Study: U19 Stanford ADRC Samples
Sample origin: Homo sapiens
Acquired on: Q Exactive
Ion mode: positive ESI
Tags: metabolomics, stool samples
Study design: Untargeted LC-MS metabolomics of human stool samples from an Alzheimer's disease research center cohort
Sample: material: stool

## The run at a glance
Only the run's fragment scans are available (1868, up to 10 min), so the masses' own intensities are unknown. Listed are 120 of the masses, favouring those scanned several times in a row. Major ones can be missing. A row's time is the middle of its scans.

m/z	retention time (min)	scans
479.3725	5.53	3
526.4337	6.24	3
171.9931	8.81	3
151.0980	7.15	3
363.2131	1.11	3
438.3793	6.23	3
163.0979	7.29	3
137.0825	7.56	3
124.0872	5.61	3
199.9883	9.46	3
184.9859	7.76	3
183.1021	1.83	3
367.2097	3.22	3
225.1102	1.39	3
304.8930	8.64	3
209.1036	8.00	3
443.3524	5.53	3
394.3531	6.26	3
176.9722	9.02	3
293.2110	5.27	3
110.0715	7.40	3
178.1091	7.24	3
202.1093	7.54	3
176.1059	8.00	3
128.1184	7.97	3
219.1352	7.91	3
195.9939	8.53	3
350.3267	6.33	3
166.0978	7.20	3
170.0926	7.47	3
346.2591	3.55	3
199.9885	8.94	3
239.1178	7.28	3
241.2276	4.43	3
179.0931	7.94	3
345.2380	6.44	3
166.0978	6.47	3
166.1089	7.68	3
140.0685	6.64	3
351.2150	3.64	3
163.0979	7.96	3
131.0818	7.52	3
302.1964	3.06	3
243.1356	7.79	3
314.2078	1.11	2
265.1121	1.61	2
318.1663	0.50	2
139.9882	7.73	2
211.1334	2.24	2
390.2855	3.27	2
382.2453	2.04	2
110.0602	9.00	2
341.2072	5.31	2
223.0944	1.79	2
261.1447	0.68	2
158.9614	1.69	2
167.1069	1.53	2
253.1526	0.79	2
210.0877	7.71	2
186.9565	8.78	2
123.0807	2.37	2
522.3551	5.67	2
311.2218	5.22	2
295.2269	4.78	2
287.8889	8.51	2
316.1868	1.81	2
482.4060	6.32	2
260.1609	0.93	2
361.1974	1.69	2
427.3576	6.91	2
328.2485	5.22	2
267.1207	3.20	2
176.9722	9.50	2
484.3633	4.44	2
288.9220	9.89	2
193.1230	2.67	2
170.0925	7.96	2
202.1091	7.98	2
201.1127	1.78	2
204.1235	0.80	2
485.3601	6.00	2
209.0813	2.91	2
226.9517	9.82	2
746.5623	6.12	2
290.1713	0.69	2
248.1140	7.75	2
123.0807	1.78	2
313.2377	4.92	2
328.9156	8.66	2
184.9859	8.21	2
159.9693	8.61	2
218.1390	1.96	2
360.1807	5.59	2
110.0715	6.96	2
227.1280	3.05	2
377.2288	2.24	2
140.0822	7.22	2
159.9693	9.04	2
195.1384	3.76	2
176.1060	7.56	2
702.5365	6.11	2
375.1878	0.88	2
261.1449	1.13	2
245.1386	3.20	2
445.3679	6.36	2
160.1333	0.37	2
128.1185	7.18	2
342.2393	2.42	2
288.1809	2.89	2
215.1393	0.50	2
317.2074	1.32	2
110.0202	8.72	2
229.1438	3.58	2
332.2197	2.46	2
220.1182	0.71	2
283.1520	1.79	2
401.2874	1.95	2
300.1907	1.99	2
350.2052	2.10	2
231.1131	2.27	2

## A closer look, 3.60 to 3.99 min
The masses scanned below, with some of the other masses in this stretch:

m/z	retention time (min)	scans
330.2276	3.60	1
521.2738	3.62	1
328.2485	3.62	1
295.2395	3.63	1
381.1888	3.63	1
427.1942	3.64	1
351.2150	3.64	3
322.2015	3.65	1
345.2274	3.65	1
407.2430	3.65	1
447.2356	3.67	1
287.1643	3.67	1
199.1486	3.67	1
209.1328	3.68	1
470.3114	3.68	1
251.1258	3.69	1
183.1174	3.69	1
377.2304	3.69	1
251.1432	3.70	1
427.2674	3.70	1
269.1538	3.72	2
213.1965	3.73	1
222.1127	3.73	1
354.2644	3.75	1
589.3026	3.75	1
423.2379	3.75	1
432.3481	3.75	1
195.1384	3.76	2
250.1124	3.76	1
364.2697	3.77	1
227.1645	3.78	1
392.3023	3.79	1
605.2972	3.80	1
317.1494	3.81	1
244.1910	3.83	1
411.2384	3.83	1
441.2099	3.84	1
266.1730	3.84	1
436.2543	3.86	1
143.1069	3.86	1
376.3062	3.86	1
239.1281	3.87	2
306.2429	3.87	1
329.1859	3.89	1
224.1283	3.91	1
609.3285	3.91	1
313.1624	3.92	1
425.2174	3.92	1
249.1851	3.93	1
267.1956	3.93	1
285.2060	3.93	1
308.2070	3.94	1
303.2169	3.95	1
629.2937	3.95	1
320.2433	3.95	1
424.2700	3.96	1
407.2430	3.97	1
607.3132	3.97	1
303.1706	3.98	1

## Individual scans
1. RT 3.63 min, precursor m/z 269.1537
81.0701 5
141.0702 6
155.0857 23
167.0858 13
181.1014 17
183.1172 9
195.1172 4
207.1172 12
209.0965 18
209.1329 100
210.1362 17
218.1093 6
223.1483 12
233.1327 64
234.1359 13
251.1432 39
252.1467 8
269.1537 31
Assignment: Ion formula C18H21O2+; adduct and structure open.
Peaks:
  269.1537 precursor
  251.1432 C18H19O+ (H2O lost)
  233.1327 C18H17+ (2 H2O lost)
  223.1483 C17H19+ (CH2O2 lost)
  209.1329 C16H17+ (C2H4O2 lost)
  209.0965 C15H13O+ (C3H8O lost)
  207.1172 C16H15+ (C2H6O2 lost)
  195.1172 C15H15+ (C3H6O2 lost)
  183.1172 C14H15+ (C4H6O2 lost)
  181.1014 C14H13+ (C4H8O2 lost)
  167.0858 C13H11+
  155.0857 C12H11+
  141.0702 C11H9+
  81.0701 C6H9+

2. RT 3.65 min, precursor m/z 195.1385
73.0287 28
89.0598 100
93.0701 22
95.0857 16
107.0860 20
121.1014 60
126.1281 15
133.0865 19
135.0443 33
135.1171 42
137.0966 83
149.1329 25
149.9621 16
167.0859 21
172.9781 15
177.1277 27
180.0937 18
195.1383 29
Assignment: Ion formula C12H19O2+; adduct and structure open.
Peaks:
  195.1383 precursor
  177.1277 C12H17O+ (H2O lost)
  149.1329 C11H17+ (CH2O2 lost)
  137.0966 C9H13O+ (C3H6O lost)
  135.1171 C10H15+ (C2H4O2 lost)
  121.1014 C9H13+ (C3H6O2 lost)
  107.0860 C8H11+ (C4H8O2 lost)
  95.0857 C7H11+
  93.0701 C7H9+
  73.0287 C3H5O2+

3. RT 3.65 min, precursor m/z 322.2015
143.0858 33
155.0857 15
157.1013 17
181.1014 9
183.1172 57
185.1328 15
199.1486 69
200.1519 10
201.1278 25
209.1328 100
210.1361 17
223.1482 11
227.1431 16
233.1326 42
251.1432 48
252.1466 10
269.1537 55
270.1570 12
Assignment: Likely formula C18H24O4 ([M+NH4]+, ion C18H28NO4+).
Peaks:
  269.1537 C18H21O2+ (2 H2O + NH3 lost)
  251.1432 C18H19O+
  233.1326 C18H17+
  227.1431 C16H19O+
  223.1482 C17H19+
  209.1328 C16H17+
  201.1278 C14H17O+
  199.1486 C15H19+
  185.1328 C14H17+
  157.1013 C12H13+
  155.0857 C12H11+
  143.0858 C11H11+

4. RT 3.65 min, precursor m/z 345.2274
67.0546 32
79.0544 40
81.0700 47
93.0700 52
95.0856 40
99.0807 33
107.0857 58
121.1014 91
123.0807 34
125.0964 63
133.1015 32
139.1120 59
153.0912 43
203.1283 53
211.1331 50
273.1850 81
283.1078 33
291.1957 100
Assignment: Likely formula C18H32O6 ([M+H]+, ion C18H33O6+).
Peaks:
  291.1957 C18H27O3+ (3 H2O lost)
  273.1850 C18H25O2+
  211.1331 C12H19O3+
  203.1283 C10H19O4+
  153.0912 C9H13O2+
  139.1120 C9H15O+
  133.1015 C10H13+
  125.0964 C8H13O+
  123.0807 C8H11O+
  121.1014 C9H13+
  107.0857 C8H11+
  99.0807 C6H11O+
  95.0856 C7H11+
  93.0700 C7H9+
  81.0700 C6H9+
  79.0544 C6H7+
  67.0546 C5H7+

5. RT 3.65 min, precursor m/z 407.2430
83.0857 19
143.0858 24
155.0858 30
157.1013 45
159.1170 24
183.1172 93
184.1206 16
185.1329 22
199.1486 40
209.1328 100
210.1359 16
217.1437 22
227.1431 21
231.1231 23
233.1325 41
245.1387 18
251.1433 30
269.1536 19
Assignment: Likely formula C23H34O6 ([M+H]+, ion C23H35O6+).
Peaks:
  245.1387 C12H21O5+
  231.1231 C11H19O5+
  227.1431 C16H19O+
  217.1437 C11H21O4+
  209.1328 C16H17+
  199.1486 C15H19+
  185.1329 C14H17+
  183.1172 C14H15+
  159.1170 C12H15+
  157.1013 C12H13+
  155.0858 C12H11+
  143.0858 C11H11+
  83.0857 C6H11+

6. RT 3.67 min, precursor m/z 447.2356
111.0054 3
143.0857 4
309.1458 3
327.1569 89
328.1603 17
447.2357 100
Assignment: [M+Na]+ of C23H36O7; best candidate, uncertain: pravastatin, CCC(C)C(=O)OC1CC(O)C=C2C=CC(C)C(CCC(O)CC(O)CC(=O)O)C21.
Peaks:
  447.2357 precursor
  327.1569 C18H24NaO4+
  143.0857 C11H11+
Ranked candidates for C23H36O7 [M+Na]+:
  pravastatin, CCC(C)C(=O)OC1CC(O)C=C2C=CC(C)C(CCC(O)CC(O)CC(=O)O)C21, p=0.65
  CCC(C)C(=O)OC1CC=CC2=CC(O)C(C)C(CCC(O)CC(O)CC(=O)O)C21, p=0.12
  CCC(O)CC(O)C(C(=O)O)C1C(C)C=CC2=CC(O)CC(OC(=O)C(C)CC)C21, p=0.04
  CCC(C)C(=O)OC1(O)CC(O)C=C2C=CC(C)C(CCCCC(O)CC(=O)O)C21, p=0.03
  none of these, p=0.16

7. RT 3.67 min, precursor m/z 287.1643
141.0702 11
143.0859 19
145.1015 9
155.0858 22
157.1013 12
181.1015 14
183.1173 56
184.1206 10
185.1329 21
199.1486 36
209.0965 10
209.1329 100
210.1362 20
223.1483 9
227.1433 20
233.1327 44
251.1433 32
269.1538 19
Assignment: Appears at about the same time as scan 3, and the two masses fit one molecule, C18H24O4, as [M+NH4]+ there and [M+H-H2O]+ here. That would make the ion C18H23O3+.
Peaks:
  269.1538 C18H21O2+ (H2O lost)
  251.1433 C18H19O+ (2 H2O lost)
  233.1327 C18H17+ (3 H2O lost)
  227.1433 C16H19O+ (C2H4O2 lost)
  223.1483 C17H19+ (CH2O2 + H2O lost)
  209.1329 C16H17+ (C2H6O3 lost)
  209.0965 C15H13O+
  199.1486 C15H19+ (C3H4O3 lost)
  185.1329 C14H17+
  183.1173 C14H15+
  181.1015 C14H13+
  157.1013 C12H13+
  155.0858 C12H11+
  145.1015 C11H13+
  143.0859 C11H11+
  141.0702 C11H9+

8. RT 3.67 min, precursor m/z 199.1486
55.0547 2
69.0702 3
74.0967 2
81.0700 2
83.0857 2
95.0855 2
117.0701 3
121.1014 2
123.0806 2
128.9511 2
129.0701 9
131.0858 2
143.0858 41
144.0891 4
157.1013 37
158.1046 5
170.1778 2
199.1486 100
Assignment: Best ion formula, uncertain: C15H19+.
Peaks:
  199.1486 precursor
  157.1013 C12H13+ (C3H6 lost)
  143.0858 C11H11+ (C4H8 lost)
  131.0858 C10H11+ (C5H8 lost)
  129.0701 C10H9+ (C5H10 lost)
  117.0701 C9H9+ (C6H10 lost)
  95.0855 C7H11+
  83.0857 C6H11+
  81.0700 C6H9+
  69.0702 C5H9+
  55.0547 C4H7+

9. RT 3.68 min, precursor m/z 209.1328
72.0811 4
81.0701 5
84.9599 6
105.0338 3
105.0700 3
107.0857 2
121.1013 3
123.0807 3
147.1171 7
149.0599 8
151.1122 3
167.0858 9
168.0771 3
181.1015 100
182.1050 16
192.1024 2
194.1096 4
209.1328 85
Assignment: Ion formula C16H17+; adduct and structure open.
Peaks:
  209.1328 precursor
  181.1015 C14H13+ (C2H4 lost)
  167.0858 C13H11+ (C3H6 lost)
  81.0701 C6H9+
Ranked candidates for C16H16 [M+H]+:
  1,2,3,6,7,8-hexahydropyrene, c1cc2c3c(ccc4c3c1CCC4)CCC2, p=0.13
  none of these, p=0.87

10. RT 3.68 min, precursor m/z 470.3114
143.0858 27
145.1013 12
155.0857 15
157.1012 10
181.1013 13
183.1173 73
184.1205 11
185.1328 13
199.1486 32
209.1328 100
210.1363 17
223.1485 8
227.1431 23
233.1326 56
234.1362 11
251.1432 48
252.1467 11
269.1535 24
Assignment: Likely formula C25H40O7 ([M+NH4]+, ion C25H44NO7+).
Peaks:
  251.1432 C18H19O+
  233.1326 C18H17+
  227.1431 C16H19O+
  223.1485 C17H19+
  209.1328 C16H17+
  199.1486 C15H19+
  185.1328 C14H17+
  183.1173 C14H15+
  181.1013 C14H13+
  157.1012 C12H13+
  155.0857 C12H11+
  145.1013 C11H13+
  143.0858 C11H11+
Ranked candidates for C25H40O7 [M+NH4]+:
  CCCC(C)(C)C(=O)OC1CC(O)C=C2C=CC(C)C(CCC(O)CC(O)CC(=O)O)C21, p=0.04
  CCC(C)C(=O)OC1CC(O)C=C2C=CC(C)C(CCC(CC(O)CC(=O)OC)OC)C21, p=0.04
  CCOC(=O)CC(O)CC(O)CCC1C(C)C=CC2=CC(O)CC(OC(=O)C(C)CC)C21 (in silico), p=0.03
  none of these, p=0.89

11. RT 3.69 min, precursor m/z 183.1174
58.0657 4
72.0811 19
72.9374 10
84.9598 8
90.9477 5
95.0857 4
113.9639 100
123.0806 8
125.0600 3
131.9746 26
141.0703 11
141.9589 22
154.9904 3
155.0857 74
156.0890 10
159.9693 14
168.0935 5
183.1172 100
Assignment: Best ion formula, uncertain: C14H15+. This spectrum alone may not be enough to confirm it. Some main peaks are unassigned, so the spectrum may be mixed.

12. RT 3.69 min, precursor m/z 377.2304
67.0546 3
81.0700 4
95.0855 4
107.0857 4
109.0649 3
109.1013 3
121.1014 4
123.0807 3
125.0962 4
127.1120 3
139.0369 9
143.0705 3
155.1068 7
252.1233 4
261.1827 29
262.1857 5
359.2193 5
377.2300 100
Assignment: Likely formula C20H34O5 ([M+Na]+, ion C20H34NaO5+).
Peaks:
  377.2300 precursor
  359.2193 C20H32NaO4+ (H2O lost)
  261.1827 C15H26NaO2+
  155.1068 C9H15O2+
  143.0705 C7H11O3+
  139.0369 C5H8NaO3+
  127.1120 C8H15O+
  125.0962 C8H13O+
  123.0807 C8H11O+
  121.1014 C9H13+
  109.1013 C8H13+
  109.0649 C7H9O+
  107.0857 C8H11+
  95.0855 C7H11+
  81.0700 C6H9+
  67.0546 C5H7+

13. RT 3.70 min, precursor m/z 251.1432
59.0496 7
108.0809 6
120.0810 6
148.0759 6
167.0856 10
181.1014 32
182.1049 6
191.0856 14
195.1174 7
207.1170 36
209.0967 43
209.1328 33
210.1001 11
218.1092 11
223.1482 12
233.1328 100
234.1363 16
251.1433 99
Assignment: Ion formula C18H19O+; adduct and structure open.
Peaks:
  251.1433 precursor
  233.1328 C18H17+ (H2O lost)
  223.1482 C17H19+ (CO lost)
  218.1092 C17H14+•
  209.1328 C16H17+ (C2H2O lost)
  209.0967 C15H13O+ (C3H6 lost)
  207.1170 C16H15+ (C2H4O lost)
  195.1174 C15H15+ (C3H4O lost)
  191.0856 C15H11+ (C3H8O lost)
  181.1014 C14H13+ (C4H6O lost)
  167.0856 C13H11+ (C5H8O lost)
  59.0496 C3H7O+

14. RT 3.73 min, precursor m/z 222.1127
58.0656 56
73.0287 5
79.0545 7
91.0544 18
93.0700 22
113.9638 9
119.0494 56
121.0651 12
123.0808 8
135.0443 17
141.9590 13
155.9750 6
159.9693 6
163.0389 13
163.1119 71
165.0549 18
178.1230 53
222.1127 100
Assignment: Ion formula C12H16NO3+; adduct and structure open.
Peaks:
  222.1127 precursor
  178.1230 C11H16NO+ (CO2 lost)
  165.0549 C9H9O3+ (C3H7N lost)
  163.1119 C11H15O+ (CHNO2 lost)
  163.0389 C9H7O3+ (C3H9N lost)
  135.0443 C8H7O2+ (C4H9NO lost)
  123.0808 C8H11O+ (C4H5NO2 lost)
  121.0651 C8H9O+
  119.0494 C8H7O+
  93.0700 C7H9+
  91.0544 C7H7+
  79.0545 C6H7+
  73.0287 C3H5O2+
  58.0656 C3H8N+

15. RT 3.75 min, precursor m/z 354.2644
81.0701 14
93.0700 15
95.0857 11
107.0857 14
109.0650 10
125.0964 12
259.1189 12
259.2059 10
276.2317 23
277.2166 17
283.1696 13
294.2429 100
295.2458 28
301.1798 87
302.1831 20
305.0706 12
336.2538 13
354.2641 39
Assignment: Ion formula C20H36NO4+; adduct and structure open.
Peaks:
  354.2641 precursor
  336.2538 C20H34NO3+ (H2O lost)
  294.2429 C18H32NO2+ (C2H4O2 lost)
  277.2166 C18H29O2+ (C2H7NO2 lost)
  259.2059 C18H27O+
  125.0964 C8H13O+
  109.0650 C7H9O+
  107.0857 C8H11+
  95.0857 C7H11+
  93.0700 C7H9+
  81.0701 C6H9+

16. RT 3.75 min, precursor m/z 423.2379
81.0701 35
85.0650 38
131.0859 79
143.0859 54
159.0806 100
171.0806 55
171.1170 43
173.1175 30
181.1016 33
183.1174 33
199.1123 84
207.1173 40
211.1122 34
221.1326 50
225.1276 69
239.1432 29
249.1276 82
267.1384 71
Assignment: Likely formula C23H34O7 ([M+H]+, ion C23H35O7+).
Peaks:
  225.1276 C16H17O+
  221.1326 C17H17+
  211.1122 C15H15O+
  207.1173 C16H15+
  199.1123 C14H15O+
  183.1174 C14H15+
  181.1016 C14H13+
  173.1175 C9H17O3+
  171.1170 C13H15+
  171.0806 C12H11O+
  159.0806 C11H11O+
  143.0859 C11H11+
  131.0859 C10H11+
  85.0650 C5H9O+
  81.0701 C6H9+
Ranked candidates for C23H34O7 [M+H]+:
  CCC(C)C(=O)OC1CC(=O)C=C2C=CC(C)C(CCC(O)CC(O)CC(=O)O)C21, p=0.22
  CCC(C)C(=O)OC1CC=CC2=CC(=O)C(C)C(CCC(O)CC(O)CC(=O)O)C21, p=0.09
  CCC(C)C(=O)OC1CC(O)C2OC23C=CC(C)C(CCC2CC(O)CC(=O)O2)C13, p=0.03
  none of these, p=0.66

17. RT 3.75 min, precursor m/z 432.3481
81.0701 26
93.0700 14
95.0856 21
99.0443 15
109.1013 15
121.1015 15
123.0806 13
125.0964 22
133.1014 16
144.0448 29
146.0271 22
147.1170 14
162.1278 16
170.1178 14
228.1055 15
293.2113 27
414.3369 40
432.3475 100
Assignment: Best ion formula, uncertain: C27H46NO3+.
Peaks:
  432.3475 precursor
  414.3369 C27H44NO2+ (H2O lost)
  293.2113 C18H29O3+
  170.1178 C9H16NO2+
  162.1278 C11H16N+
  147.1170 C11H15+
  144.0448 C9H6NO+
  133.1014 C10H13+
  125.0964 C8H13O+
  123.0806 C8H11O+
  121.1015 C9H13+
  109.1013 C8H13+
  99.0443 C5H7O2+
  95.0856 C7H11+
  93.0700 C7H9+
  81.0701 C6H9+

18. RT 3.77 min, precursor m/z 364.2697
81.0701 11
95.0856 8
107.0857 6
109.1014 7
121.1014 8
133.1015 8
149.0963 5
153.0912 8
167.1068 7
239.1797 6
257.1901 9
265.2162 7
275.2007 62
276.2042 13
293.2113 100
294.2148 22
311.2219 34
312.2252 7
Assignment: Likely formula C18H34O6 ([M+NH4]+, ion C18H38NO6+).
Peaks:
  311.2219 C18H31O4+ (2 H2O + NH3 lost)
  293.2113 C18H29O3+
  275.2007 C18H27O2+
  265.2162 C17H29O2+
  167.1068 C10H15O2+
  153.0912 C9H13O2+
  149.0963 C10H13O+
  133.1015 C10H13+
  121.1014 C9H13+
  109.1014 C8H13+
  107.0857 C8H11+
  95.0856 C7H11+
  81.0701 C6H9+
Ranked candidates for C18H34O6 [M+NH4]+:
  Phloionic acid, O=C(O)CCCCCCCC(O)C(O)CCCCCCCC(=O)O, p=0.46
  none of these, p=0.54

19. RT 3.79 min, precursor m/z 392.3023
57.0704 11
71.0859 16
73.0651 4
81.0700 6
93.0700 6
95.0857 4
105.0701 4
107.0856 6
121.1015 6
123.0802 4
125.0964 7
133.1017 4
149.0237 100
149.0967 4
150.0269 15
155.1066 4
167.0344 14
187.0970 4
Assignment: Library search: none. No confident formula. By mass alone: 125.0964 C8H13O+, 121.1015 C9H13+, 107.0856 C8H11+, 93.0700 C7H9+, 81.0700 C6H9+, 71.0859 C5H11+, 57.0704 C4H9+.

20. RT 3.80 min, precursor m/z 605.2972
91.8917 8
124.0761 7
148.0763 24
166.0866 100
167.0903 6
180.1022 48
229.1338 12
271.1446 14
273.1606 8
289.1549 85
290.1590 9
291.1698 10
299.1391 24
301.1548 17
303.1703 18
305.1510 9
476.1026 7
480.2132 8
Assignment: Ion formula C33H41N4O7+; adduct and structure open.
Peaks:
  480.2132 C26H30N3O6+
  305.1510 C16H21N2O4+
  303.1703 C17H23N2O3+
  301.1548 C17H21N2O3+
  299.1391 C17H19N2O3+
  289.1549 C16H21N2O3+
  273.1606 C16H21N2O2+
  271.1446 C16H19N2O2+
  229.1338 C14H17N2O+
  180.1022 C10H14NO2+
  166.0866 C9H12NO2+
  148.0763 C9H10NO+
  124.0761 C7H10NO+

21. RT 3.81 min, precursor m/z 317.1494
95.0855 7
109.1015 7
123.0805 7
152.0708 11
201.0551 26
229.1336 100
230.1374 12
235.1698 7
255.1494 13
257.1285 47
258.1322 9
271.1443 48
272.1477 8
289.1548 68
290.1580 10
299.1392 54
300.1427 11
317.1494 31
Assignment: Ion formula C17H21N2O4+; adduct and structure open.
Peaks:
  317.1494 precursor
  299.1392 C17H19N2O3+ (H2O lost)
  289.1548 C16H21N2O3+ (CO lost)
  271.1443 C16H19N2O2+ (CH2O2 lost)
  257.1285 C15H17N2O2+ (C2H4O2 lost)
  255.1494 C16H19N2O+ (CH2O3 lost)
  229.1336 C14H17N2O+ (C3H4O3 lost)
  201.0551 C12H9O3+
  152.0708 C8H10NO2+
  123.0805 C8H11O+
  109.1015 C8H13+
  95.0855 C7H11+

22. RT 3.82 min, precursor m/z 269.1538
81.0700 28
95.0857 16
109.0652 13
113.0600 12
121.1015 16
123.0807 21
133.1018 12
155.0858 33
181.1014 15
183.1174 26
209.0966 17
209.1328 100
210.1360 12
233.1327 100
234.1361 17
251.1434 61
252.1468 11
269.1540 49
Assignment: Comes out with scan 3, and the two masses fit one molecule, C18H24O4, as [M+NH4]+ there and [M+H-2H2O]+ here. That would make the ion C18H21O2+.
Peaks:
  269.1540 precursor
  251.1434 C18H19O+ (H2O lost)
  233.1327 C18H17+ (2 H2O lost)
  209.1328 C16H17+ (C2H4O2 lost)
  209.0966 C15H13O+ (C3H8O lost)
  183.1174 C14H15+ (C4H6O2 lost)
  181.1014 C14H13+ (C4H8O2 lost)
  155.0858 C12H11+
  133.1018 C10H13+
  123.0807 C8H11O+
  121.1015 C9H13+
  113.0600 C6H9O2+
  109.0652 C7H9O+
  95.0857 C7H11+
  81.0700 C6H9+

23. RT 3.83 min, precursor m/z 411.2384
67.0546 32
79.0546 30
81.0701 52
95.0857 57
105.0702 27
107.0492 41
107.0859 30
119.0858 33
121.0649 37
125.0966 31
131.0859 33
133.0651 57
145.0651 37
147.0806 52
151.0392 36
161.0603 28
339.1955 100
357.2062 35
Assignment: Likely formula C22H34O7 ([M+H]+, ion C22H35O7+).
Peaks:
  357.2062 C22H29O4+ (3 H2O lost)
  339.1955 C22H27O3+
  161.0603 C10H9O2+
  151.0392 C8H7O3+
  147.0806 C10H11O+
  145.0651 C10H9O+
  133.0651 C9H9O+
  131.0859 C10H11+
  125.0966 C8H13O+
  121.0649 C8H9O+
  119.0858 C9H11+
  107.0859 C8H11+
  107.0492 C7H7O+
  105.0702 C8H9+
  95.0857 C7H11+
  81.0701 C6H9+
  79.0546 C6H7+
  67.0546 C5H7+

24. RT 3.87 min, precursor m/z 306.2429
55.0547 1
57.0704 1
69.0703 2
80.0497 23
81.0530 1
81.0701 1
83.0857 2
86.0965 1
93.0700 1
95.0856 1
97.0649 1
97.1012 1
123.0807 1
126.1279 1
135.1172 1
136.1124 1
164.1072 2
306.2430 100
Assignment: Ion formula C19H32NO2+; adduct and structure open.
Peaks:
  306.2430 precursor
  164.1072 C10H14NO+
  126.1279 C8H16N+
  97.0649 C6H9O+
  83.0857 C6H11+
  81.0701 C6H9+
  80.0497 C5H6N+
  69.0703 C5H9+
  55.0547 C4H7+

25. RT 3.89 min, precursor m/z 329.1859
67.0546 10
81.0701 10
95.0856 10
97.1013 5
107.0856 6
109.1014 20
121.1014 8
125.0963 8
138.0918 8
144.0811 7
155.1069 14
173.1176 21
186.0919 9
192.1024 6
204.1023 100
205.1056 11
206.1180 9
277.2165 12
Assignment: Likely formula C19H24N2O3 ([M+H]+, ion C19H25N2O3+). This scan alone may not settle the call.
Peaks:
  206.1180 C12H16NO2+
  204.1023 C12H14NO2+
  192.1024 C11H14NO2+
  186.0919 C12H12NO+
  173.1176 C9H17O3+
  155.1069 C9H15O2+
  144.0811 C10H10N+
  138.0918 C8H12NO+
  125.0963 C8H13O+
  121.1014 C9H13+
  109.1014 C8H13+
  107.0856 C8H11+
  97.1013 C7H13+
  95.0856 C7H11+
  81.0701 C6H9+
  67.0546 C5H7+
Ranked candidates for C19H24N2O3 [M+H]+:
  CC(C)(C)c1cnc(CN2CCC(CC(=O)O)c3ccccc32)o1 (in silico), p=0.05
  CC(C)(C)c1coc(CN2CCC(CC(=O)O)c3ccccc32)n1 (in silico), p=0.05
  none of these, p=0.90

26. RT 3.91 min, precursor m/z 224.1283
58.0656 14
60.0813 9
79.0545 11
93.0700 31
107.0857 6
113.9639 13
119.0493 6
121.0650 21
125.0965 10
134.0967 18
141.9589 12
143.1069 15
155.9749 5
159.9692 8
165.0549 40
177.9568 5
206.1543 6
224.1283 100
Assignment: Ion formula C12H18NO3+; adduct and structure open.
Peaks:
  224.1283 precursor
  165.0549 C9H9O3+ (C3H9N lost)
  143.1069 C8H15O2+ (C4H3NO lost)
  134.0967 C9H12N+ (C3H6O3 lost)
  125.0965 C8H13O+ (C4H5NO2 lost)
  121.0650 C8H9O+
  119.0493 C8H7O+
  107.0857 C8H11+
  93.0700 C7H9+
  79.0545 C6H7+
  60.0813 C3H10N+
  58.0656 C3H8N+

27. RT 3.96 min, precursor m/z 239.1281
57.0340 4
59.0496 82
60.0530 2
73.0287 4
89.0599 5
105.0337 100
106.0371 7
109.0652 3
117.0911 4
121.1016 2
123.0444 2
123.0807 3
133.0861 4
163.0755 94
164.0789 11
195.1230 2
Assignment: Likely formula C13H18O4 ([M+H]+, ion C13H19O4+).
Peaks:
  163.0755 C10H11O2+ (C3H8O2 lost)
  133.0861 C6H13O3+
  105.0337 C7H5O+
  89.0599 C4H9O2+
  59.0496 C3H7O+
Ranked candidates for C13H18O4 [M+H]+:
  2-[2-(2-methoxyethoxy)ethoxy]-1-phenylethanone, COCCOCCOCC(=O)c1ccccc1, p=0.14
  1-(2-hydroxypropoxy)propan-2-yl benzoate, CC(O)COCC(C)OC(=O)c1ccccc1, p=0.09
  none of these, p=0.77

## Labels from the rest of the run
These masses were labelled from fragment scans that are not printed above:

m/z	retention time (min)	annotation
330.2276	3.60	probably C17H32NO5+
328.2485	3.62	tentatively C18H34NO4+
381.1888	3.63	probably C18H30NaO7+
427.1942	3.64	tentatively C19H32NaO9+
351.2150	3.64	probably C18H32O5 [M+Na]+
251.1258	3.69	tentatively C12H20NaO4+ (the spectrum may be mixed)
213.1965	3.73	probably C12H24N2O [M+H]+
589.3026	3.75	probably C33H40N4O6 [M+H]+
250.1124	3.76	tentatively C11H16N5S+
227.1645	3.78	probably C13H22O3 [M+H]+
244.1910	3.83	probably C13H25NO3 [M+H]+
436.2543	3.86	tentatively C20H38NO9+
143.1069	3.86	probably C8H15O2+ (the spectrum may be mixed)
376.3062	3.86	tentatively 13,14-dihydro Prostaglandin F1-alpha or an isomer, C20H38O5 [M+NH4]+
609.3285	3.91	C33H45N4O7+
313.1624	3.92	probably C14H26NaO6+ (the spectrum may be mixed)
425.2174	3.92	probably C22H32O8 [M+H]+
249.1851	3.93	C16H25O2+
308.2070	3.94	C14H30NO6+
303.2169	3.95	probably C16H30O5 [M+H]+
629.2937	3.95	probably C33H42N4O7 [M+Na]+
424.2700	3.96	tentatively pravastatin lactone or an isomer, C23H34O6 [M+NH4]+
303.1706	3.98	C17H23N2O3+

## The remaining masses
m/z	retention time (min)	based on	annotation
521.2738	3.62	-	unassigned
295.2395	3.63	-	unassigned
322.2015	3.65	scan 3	probably C18H24O4 [M+NH4]+
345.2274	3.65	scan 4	probably C18H32O6 [M+H]+
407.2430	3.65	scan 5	probably C23H34O6 [M+H]+
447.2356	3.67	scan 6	tentatively pravastatin, C23H36O7 [M+Na]+
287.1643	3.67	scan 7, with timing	probably [M+H-H2O]+ of the molecule that gives 322.2015 (C18H24O4)
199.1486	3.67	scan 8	tentatively C15H19+
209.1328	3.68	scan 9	C16H17+
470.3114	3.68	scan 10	probably C25H40O7 [M+NH4]+
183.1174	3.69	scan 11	tentatively C14H15+ (the spectrum may be mixed)
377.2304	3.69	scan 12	probably C20H34O5 [M+Na]+
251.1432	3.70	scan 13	C18H19O+
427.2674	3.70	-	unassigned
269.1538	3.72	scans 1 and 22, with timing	probably [M+H-2H2O]+ of the molecule that gives 322.2015 (C18H24O4)
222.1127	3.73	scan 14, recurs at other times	C12H16NO3+ (perhaps background, or a peak's tail)
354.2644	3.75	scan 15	C20H36NO4+
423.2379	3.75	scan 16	probably C23H34O7 [M+H]+
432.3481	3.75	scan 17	tentatively C27H46NO3+
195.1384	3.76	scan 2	C12H19O2+
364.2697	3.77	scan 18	probably C18H34O6 [M+NH4]+
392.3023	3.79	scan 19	unassigned
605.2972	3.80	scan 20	C33H41N4O7+
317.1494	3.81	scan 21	C17H21N2O4+
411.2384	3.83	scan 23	probably C22H34O7 [M+H]+
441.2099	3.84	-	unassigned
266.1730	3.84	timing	probably [M+Na]+ of the molecule that gives 244.1910 (C13H25NO3)
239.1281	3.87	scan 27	probably C13H18O4 [M+H]+
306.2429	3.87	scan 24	C19H32NO2+
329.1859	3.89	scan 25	probably C19H24N2O3 [M+H]+
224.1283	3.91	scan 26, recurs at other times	C12H18NO3+ (perhaps background, or a peak's tail)
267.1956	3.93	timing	probably [M+H-2H2O]+ of the molecule that gives 303.2169 (C16H30O5)
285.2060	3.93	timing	probably [M+H-H2O]+ of the molecule that gives 303.2169 (C16H30O5)
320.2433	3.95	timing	probably [M+NH4]+ of the molecule that gives 303.2169 (C16H30O5)
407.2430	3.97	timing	probably [M+H]+ of the molecule that gives 424.2700 (tentatively pravastatin lactone or an isomer)
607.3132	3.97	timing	probably [M+H]+ of the molecule that gives 629.2937 (C33H42N4O7)

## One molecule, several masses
- At 3.65 min, 3 masses probably come from one molecule, C18H24O4: 322.2015 [M+NH4]+, 287.1643 [M+H-H2O]+ and 269.1538 [M+H-2H2O]+.
- At 3.83 min, 2 masses probably come from one molecule, C13H25NO3: 244.1910 [M+H]+ and 266.1730 [M+Na]+.
- At 3.95 min, 4 masses probably come from one molecule, C16H30O5: 303.2169 [M+H]+, 320.2433 [M+NH4]+, 285.2060 [M+H-H2O]+ and 267.1956 [M+H-2H2O]+.
- At 3.95 min, 2 masses probably come from one molecule, C33H42N4O7: 629.2937 [M+Na]+ and 607.3132 [M+H]+.
- At 3.96 min, 2 masses probably come from one molecule, tentatively pravastatin lactone or an isomer (C23H34O6): 424.2700 [M+NH4]+ and 407.2430 [M+H]+.